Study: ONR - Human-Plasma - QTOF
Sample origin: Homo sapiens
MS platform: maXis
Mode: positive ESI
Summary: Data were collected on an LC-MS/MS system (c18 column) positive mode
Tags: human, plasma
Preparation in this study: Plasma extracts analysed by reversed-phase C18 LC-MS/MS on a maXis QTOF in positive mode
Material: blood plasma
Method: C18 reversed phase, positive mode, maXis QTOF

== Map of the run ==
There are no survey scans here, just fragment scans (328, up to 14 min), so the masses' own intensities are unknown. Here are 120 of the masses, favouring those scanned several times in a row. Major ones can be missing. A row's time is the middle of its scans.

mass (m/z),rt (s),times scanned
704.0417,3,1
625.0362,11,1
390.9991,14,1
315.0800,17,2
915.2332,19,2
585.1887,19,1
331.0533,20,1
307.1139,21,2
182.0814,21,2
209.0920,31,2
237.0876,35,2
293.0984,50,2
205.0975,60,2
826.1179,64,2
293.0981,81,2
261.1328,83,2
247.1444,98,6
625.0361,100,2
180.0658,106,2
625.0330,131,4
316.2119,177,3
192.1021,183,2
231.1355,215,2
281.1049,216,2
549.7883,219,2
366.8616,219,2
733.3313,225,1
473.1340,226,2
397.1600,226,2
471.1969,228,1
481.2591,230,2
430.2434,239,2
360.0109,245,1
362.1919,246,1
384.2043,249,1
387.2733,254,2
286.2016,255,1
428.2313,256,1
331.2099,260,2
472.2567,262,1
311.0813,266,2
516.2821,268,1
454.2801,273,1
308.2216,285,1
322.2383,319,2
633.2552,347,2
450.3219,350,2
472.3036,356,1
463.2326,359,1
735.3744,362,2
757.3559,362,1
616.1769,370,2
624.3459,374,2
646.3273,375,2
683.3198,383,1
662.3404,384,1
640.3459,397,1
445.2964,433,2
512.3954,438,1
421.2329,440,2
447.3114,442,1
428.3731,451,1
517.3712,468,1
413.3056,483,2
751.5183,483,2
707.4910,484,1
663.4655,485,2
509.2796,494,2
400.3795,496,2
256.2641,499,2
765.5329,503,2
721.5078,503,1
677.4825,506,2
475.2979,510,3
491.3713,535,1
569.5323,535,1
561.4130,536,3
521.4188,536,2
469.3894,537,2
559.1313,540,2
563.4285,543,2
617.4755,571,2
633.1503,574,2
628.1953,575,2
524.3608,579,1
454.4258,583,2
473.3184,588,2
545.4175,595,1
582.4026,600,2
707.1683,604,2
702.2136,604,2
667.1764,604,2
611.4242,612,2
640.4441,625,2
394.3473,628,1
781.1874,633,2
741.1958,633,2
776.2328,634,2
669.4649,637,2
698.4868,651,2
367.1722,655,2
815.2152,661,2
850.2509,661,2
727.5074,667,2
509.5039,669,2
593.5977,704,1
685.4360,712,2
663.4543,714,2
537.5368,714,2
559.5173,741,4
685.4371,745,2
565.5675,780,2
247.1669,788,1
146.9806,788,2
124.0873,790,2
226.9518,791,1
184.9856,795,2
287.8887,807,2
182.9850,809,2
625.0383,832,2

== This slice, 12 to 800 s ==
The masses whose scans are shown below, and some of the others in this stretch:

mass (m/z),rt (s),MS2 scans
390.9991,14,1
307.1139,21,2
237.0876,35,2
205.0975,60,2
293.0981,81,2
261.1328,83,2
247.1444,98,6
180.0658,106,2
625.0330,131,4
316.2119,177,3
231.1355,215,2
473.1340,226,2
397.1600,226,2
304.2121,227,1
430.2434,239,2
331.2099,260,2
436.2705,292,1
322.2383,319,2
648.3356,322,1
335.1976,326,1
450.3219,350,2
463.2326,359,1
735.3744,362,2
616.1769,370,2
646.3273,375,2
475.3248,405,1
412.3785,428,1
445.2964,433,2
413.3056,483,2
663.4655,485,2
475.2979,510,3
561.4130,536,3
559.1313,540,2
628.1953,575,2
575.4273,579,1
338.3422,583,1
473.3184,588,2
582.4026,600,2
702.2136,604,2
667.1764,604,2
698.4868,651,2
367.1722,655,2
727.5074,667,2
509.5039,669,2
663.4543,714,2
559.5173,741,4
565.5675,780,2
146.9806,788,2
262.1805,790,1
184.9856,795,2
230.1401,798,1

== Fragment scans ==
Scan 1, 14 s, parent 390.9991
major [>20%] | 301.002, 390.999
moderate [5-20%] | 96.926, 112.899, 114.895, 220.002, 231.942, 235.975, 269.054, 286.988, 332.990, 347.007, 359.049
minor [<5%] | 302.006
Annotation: Candidate ion formulas, none certain: C12H9FN2O10P+, score 0.29; C13H9ClFN2O9+, score 0.29.

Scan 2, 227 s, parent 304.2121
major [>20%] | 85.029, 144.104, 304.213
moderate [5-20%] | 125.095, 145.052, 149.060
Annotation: Best ion formula, uncertain: C15H30NO5+. (p = 0.53).
Peak assignments: m/z 85.029 C4H5O2+; m/z 149.060 C9H9O2+; m/z 304.213 C15H30NO5+ precursor

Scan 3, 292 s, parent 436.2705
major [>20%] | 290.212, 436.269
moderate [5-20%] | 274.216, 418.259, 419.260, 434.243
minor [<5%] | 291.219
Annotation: Ion formula C24H38NO6+; adduct and structure open. (p = 0.99).
Peak assignments: m/z 274.216 C18H28NO+; m/z 290.212 C18H28NO2+; m/z 291.219 C15H31O5+; m/z 418.259 C24H36NO5+ (H2O lost); m/z 436.269 C24H38NO6+ precursor

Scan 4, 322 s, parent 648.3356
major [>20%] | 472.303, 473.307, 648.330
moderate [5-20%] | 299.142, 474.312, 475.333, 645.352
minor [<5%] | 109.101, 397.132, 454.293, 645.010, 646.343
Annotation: C32H51NNaO11+; most likely C32H51NO11 as [M+Na]+. No structure assigned. (p = 0.97). Likely class: Steroids and steroid derivatives.
Peak assignments: m/z 472.303 C26H43NNaO5+; m/z 648.330 C32H51NNaO11+ precursor
Ranked candidates for C32H51NO11 [M+Na]+: Glycochenodeoxycholic acid 3-glucuronide, CC(CCC(=O)NCC(=O)O)C1CCC2C3C(O)CC4CC(OC5OC(C(=O)O)C(O)C(O)C5O)CCC4(C)C3CCC12C: 0.14; CC(CCC(=O)NCC(=O)O)C1CCC2C3CCC4CC(OC5OC(C(=O)O)C(O)C(O)C5O)CCC4(C)C3CC(O)C12C (in silico): 0.10; other: 0.76

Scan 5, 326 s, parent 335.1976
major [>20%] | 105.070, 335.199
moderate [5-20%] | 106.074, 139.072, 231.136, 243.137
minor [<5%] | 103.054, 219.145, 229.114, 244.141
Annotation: C19H23N6+; most likely C19H22N6 as [M+H]+. No structure assigned. (p = 0.98).
Peak assignments: m/z 105.070 C8H9+; m/z 231.136 C11H15N6+; m/z 243.137 C12H15N6+ (C7H8 lost); m/z 335.199 C19H23N6+ precursor
Ranked candidates for C19H22N6 [M+H]+: 2-N,4-N-bis(2-phenylethyl)-1,3,5-triazine-2,4,6-triamine, Nc1nc(NCCc2ccccc2)nc(NCCc2ccccc2)n1: 0.05; Cc1ccccc1CNc1nc(N)nc(NCc2ccccc2C)n1 (in silico): 0.05; Cc1ccc(CNc2nc(N)nc(NCc3ccc(C)cc3)n2)cc1 (in silico): 0.03; other: 0.87

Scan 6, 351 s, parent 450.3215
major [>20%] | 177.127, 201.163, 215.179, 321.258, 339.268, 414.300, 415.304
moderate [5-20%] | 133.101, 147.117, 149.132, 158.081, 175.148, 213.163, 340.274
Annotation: [M+H]+ of C26H43NO5. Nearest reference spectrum Glycoursodeoxycholic acid, CC(CCC(=O)NCC(=O)O)C1CCC2C3C(O)CC4CC(O)CCC4(C)C3CCC12C; the fit is partial, so an isomer is as likely. The isomer glycodeoxycholic acid (CC(CCC(=O)NCC(=O)O)C1CCC2C3CCC4CC(O)CCC4(C)C3CC(O)C12C) fits about as well. (Steroids and steroid derivatives).
Peak assignments: m/z 133.101 C10H13+; m/z 147.117 C11H15+; m/z 149.132 C11H17+; m/z 158.081 C7H12NO3+; m/z 175.148 C13H19+; m/z 177.127 C12H17O+; m/z 213.163 C16H21+; m/z 215.179 C16H23+; m/z 321.258 C24H33+; m/z 339.268 C24H35O+; m/z 414.300 C26H40NO3+ (2 H2O lost)

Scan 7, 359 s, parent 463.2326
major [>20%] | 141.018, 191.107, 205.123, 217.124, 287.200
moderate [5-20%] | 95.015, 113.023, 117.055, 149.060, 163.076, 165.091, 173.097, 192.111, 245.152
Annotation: Ion formula C25H35O8+; adduct and structure open. (p = 0.98).
Peak assignments: m/z 117.055 C5H9O3+; m/z 141.018 C6H5O4+; m/z 149.060 C9H9O2+; m/z 163.076 C10H11O2+; m/z 165.091 C10H13O2+; m/z 173.097 C12H13O+; m/z 191.107 C12H15O2+; m/z 205.123 C13H17O2+

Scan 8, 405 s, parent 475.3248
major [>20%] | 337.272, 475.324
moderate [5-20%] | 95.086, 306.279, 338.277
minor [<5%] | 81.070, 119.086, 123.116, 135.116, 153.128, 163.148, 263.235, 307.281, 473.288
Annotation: Low-mass fragments fit 95.086 C7H11+.

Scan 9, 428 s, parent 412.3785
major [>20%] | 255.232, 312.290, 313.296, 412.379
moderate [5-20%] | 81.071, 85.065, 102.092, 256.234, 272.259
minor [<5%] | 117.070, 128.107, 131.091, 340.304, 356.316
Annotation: C25H50NO3+; most likely C25H49NO3 as [M+H]+. No structure assigned. (p = 0.92). Likely class: Fatty Acyls.
Peak assignments: m/z 81.071 C6H9+; m/z 85.065 C5H9O+; m/z 102.092 C5H12NO+; m/z 255.232 C16H31O2+; m/z 272.259 C16H34NO2+; m/z 312.290 C19H38NO2+; m/z 412.379 C25H50NO3+ precursor
Ranked candidates for C25H49NO3 [M+H]+: CCCCCCCCCCCCCC(=O)OCCN1C(C)(C)CC(O)CC1(C)C (in silico): 0.20; other: 0.80

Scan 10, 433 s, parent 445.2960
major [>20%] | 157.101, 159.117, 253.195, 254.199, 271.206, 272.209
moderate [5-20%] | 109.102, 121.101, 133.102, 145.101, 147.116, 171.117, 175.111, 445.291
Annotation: C27H41O5+; most likely C27H40O5 as [M+H]+. No structure assigned. (p = 0.97). Likely class: Steroids and steroid derivatives.
Peak assignments: m/z 109.102 C8H13+; m/z 121.101 C9H13+; m/z 133.102 C10H13+; m/z 145.101 C11H13+; m/z 147.116 C11H15+; m/z 157.101 C12H13+; m/z 159.117 C12H15+; m/z 171.117 C13H15+; m/z 253.195 C19H25+; m/z 271.206 C19H27O+

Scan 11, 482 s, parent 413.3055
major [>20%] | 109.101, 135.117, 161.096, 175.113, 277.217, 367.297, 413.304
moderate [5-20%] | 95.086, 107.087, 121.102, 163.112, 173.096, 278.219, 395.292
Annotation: C27H41O3+; most likely C27H40O3 as [M+H]+. No structure assigned. (p = 0.93). Likely class: Steroids and steroid derivatives.
Peak assignments: m/z 95.086 C7H11+; m/z 107.087 C8H11+; m/z 109.101 C8H13+; m/z 121.102 C9H13+; m/z 135.117 C10H15+; m/z 161.096 C11H13O+; m/z 163.112 C11H15O+; m/z 173.096 C12H13O+; m/z 175.113 C12H15O+; m/z 277.217 C18H29O2+; m/z 413.304 C27H41O3+ precursor
Ranked candidates for C27H40O3 [M+H]+: CC(CCCC(C)C1CCC2C3C=CC4=CC(=O)CCC4(C)C3CCC12C)C(=O)O (in silico): 0.15; COC(=O)CCCCC(C)C1CCC2C3C=CC4=CC(=O)CCC4(C)C3CCC12C: 0.04; other: 0.81

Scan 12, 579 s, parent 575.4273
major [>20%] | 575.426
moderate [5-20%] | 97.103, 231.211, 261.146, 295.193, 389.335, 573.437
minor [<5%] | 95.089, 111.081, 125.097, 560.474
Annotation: Low-mass fragments fit 125.097 C8H13O+, 111.081 C7H11O+.

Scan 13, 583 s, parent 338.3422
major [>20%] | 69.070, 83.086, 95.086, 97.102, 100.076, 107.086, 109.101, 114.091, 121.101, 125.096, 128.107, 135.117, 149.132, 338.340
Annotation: Lipid FA 22:1 amide (C22H43NO, [M+H]+), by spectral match. Compound class: fatty acid amide.
Peak assignments: m/z 69.070 C5H9+; m/z 83.086 C6H11+; m/z 95.086 C7H11+; m/z 97.102 C7H13+; m/z 100.076 C5H10NO+; m/z 107.086 C8H11+; m/z 109.101 C8H13+; m/z 114.091 C6H12NO+; m/z 121.101 C9H13+; m/z 125.096 C8H13O+; m/z 128.107 C7H14NO+; m/z 135.117 C10H15+; m/z 149.132 C11H17+; m/z 338.340 C22H44NO+ precursor

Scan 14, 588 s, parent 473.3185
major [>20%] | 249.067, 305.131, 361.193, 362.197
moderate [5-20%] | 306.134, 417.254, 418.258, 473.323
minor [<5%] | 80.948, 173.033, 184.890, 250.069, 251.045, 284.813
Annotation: C29H46O3P+; most likely C29H45O3P as [M+H]+. No structure assigned. (p = 0.94). Likely class: Benzene and substituted derivatives.
Peak assignments: m/z 249.067 C13H14O3P+; m/z 305.131 C17H22O3P+; m/z 361.193 C21H30O3P+; m/z 417.254 C25H38O3P+ (C4H8 lost); m/z 473.323 C29H46O3P+ precursor
Ranked candidates for C29H45O3P [M+H]+: CC(C)(C)c1ccc(OP(C)(=O)Oc2ccc(C(C)(C)C)cc2C(C)(C)C)c(C(C)(C)C)c1: 0.25; bis(2,4-ditert-butylphenyl) methyl phosphite, COP(Oc1ccc(C(C)(C)C)cc1C(C)(C)C)Oc1ccc(C(C)(C)C)cc1C(C)(C)C: 0.14; Cc1cc(C(C)(C)C)c(OP(O)Oc2ccc(C(C)(C)C)cc2C(C)(C)C)c(C(C)(C)C)c1: 0.11; other: 0.50

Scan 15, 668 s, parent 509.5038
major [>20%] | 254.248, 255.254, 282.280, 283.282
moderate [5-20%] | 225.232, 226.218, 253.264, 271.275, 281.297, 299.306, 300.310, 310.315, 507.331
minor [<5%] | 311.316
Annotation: C32H65N2O2+; most likely C32H64N2O2 as [M+H]+. No structure assigned. (p = 0.95). Likely class: Fatty Acyls.
Peak assignments: m/z 225.232 C14H29N2+; m/z 226.218 C14H28NO+; m/z 253.264 C16H33N2+; m/z 254.248 C16H32NO+; m/z 271.275 C16H35N2O+; m/z 281.297 C18H37N2+; m/z 282.280 C18H36NO+; m/z 299.306 C18H39N2O+
Ranked candidates for C32H64N2O2 [M+H]+: N-[2-(tetradecanoylamino)ethyl]hexadecanamide, CCCCCCCCCCCCCCCC(=O)NCCNC(=O)CCCCCCCCCCCCC: 0.50; other: 0.50

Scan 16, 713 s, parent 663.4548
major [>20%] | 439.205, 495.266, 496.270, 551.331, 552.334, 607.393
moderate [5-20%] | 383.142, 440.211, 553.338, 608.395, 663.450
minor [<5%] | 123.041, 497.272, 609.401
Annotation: [M+H]+, C42H63O4P, C(C)(C)(C)c1cc(C(C)(C)C)ccc1OP(=O)(Oc1ccc(C(C)(C)C)cc1C(C)(C)C)Oc1ccc(C(C)(C)C)cc1C(C)(C)C, Tris(2,4-di-tert-butylphenyl)phosphate [level 2] No standard was run, so an isomer is possible. (Organic acids and derivatives / Organic phosphoric acids and derivatives).
Peak assignments: m/z 383.142 C22H24O4P+; m/z 439.205 C26H32O4P+; m/z 495.266 C30H40O4P+; m/z 551.331 C34H48O4P+; m/z 607.393 C38H56O4P+ (C4H8 lost); m/z 663.450 C42H64O4P+ precursor

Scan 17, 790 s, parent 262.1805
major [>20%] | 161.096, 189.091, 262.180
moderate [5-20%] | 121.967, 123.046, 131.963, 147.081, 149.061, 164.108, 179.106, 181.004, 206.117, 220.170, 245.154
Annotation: Ion formula C16H24NO2+; adduct and structure open. (p = 0.98).
Peak assignments: m/z 147.081 C10H11O+; m/z 149.061 C9H9O2+; m/z 161.096 C11H13O+; m/z 164.108 C10H14NO+ (C6H10O lost); m/z 179.106 C11H15O2+ (C5H9N lost); m/z 189.091 C12H13O2+ (C4H11N lost); m/z 206.117 C12H16NO2+ (C4H8 lost); m/z 220.170 C14H22NO+ (C2H2O lost); m/z 245.154 C16H21O2+ (NH3 lost); m/z 262.180 C16H24NO2+ precursor

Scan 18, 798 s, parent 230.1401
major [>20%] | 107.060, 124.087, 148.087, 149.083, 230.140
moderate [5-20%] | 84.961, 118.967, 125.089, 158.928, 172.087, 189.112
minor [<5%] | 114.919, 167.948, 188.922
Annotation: Ion formula C12H16N5+; adduct and structure open. (p = 1.00). Likely class: Diazines.
Peak assignments: m/z 107.060 C6H7N2+; m/z 124.087 C6H10N3+; m/z 148.087 C8H10N3+ (C4H6N2 lost); m/z 149.083 C7H9N4+ (C5H7N lost); m/z 172.087 C10H10N3+ (C2H6N2 lost); m/z 230.140 C12H16N5+ precursor

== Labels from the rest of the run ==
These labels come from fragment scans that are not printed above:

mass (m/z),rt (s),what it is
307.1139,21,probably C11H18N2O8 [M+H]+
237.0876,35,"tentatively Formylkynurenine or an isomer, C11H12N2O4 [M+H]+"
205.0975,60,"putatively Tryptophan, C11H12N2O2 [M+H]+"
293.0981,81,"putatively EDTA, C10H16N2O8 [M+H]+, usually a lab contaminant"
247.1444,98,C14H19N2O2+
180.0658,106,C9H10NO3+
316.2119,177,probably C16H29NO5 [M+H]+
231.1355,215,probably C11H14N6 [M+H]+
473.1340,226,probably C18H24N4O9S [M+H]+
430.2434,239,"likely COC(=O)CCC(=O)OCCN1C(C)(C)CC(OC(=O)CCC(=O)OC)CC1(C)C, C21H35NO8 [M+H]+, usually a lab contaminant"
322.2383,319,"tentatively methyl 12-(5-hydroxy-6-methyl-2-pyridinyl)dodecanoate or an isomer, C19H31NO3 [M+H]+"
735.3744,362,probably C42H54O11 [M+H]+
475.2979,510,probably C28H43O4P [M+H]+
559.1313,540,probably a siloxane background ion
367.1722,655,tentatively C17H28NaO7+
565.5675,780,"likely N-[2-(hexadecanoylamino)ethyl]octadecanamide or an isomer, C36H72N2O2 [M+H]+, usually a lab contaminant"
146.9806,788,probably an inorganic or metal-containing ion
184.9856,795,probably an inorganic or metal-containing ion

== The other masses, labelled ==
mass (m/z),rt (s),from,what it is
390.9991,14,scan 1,unassigned
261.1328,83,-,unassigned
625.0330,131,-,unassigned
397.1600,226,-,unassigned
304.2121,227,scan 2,tentatively C15H30NO5+
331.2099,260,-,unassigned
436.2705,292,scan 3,C24H38NO6+
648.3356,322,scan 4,probably C32H51NO11 [M+Na]+
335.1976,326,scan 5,probably C19H22N6 [M+H]+
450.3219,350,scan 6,"tentatively Glycoursodeoxycholic acid or an isomer, C26H43NO5 [M+H]+"
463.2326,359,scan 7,C25H35O8+
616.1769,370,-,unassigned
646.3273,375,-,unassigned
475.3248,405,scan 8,unassigned
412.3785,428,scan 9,probably C25H49NO3 [M+H]+
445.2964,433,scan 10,probably C27H40O5 [M+H]+
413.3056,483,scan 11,probably C27H40O3 [M+H]+
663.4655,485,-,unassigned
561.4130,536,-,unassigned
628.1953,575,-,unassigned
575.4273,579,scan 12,unassigned
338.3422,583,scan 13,"putatively FA 22:1 amide, C22H43NO [M+H]+, usually a lab contaminant"
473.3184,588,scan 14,probably C29H45O3P [M+H]+
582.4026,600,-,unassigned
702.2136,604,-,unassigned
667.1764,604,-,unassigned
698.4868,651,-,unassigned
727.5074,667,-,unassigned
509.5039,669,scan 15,probably C32H64N2O2 [M+H]+
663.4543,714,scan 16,"putatively Tris(2,4-di-tert-butylphenyl)phosphate, C42H63O4P [M+H]+, usually a lab contaminant"
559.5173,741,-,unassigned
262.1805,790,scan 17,C16H24NO2+
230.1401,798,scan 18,C12H16N5+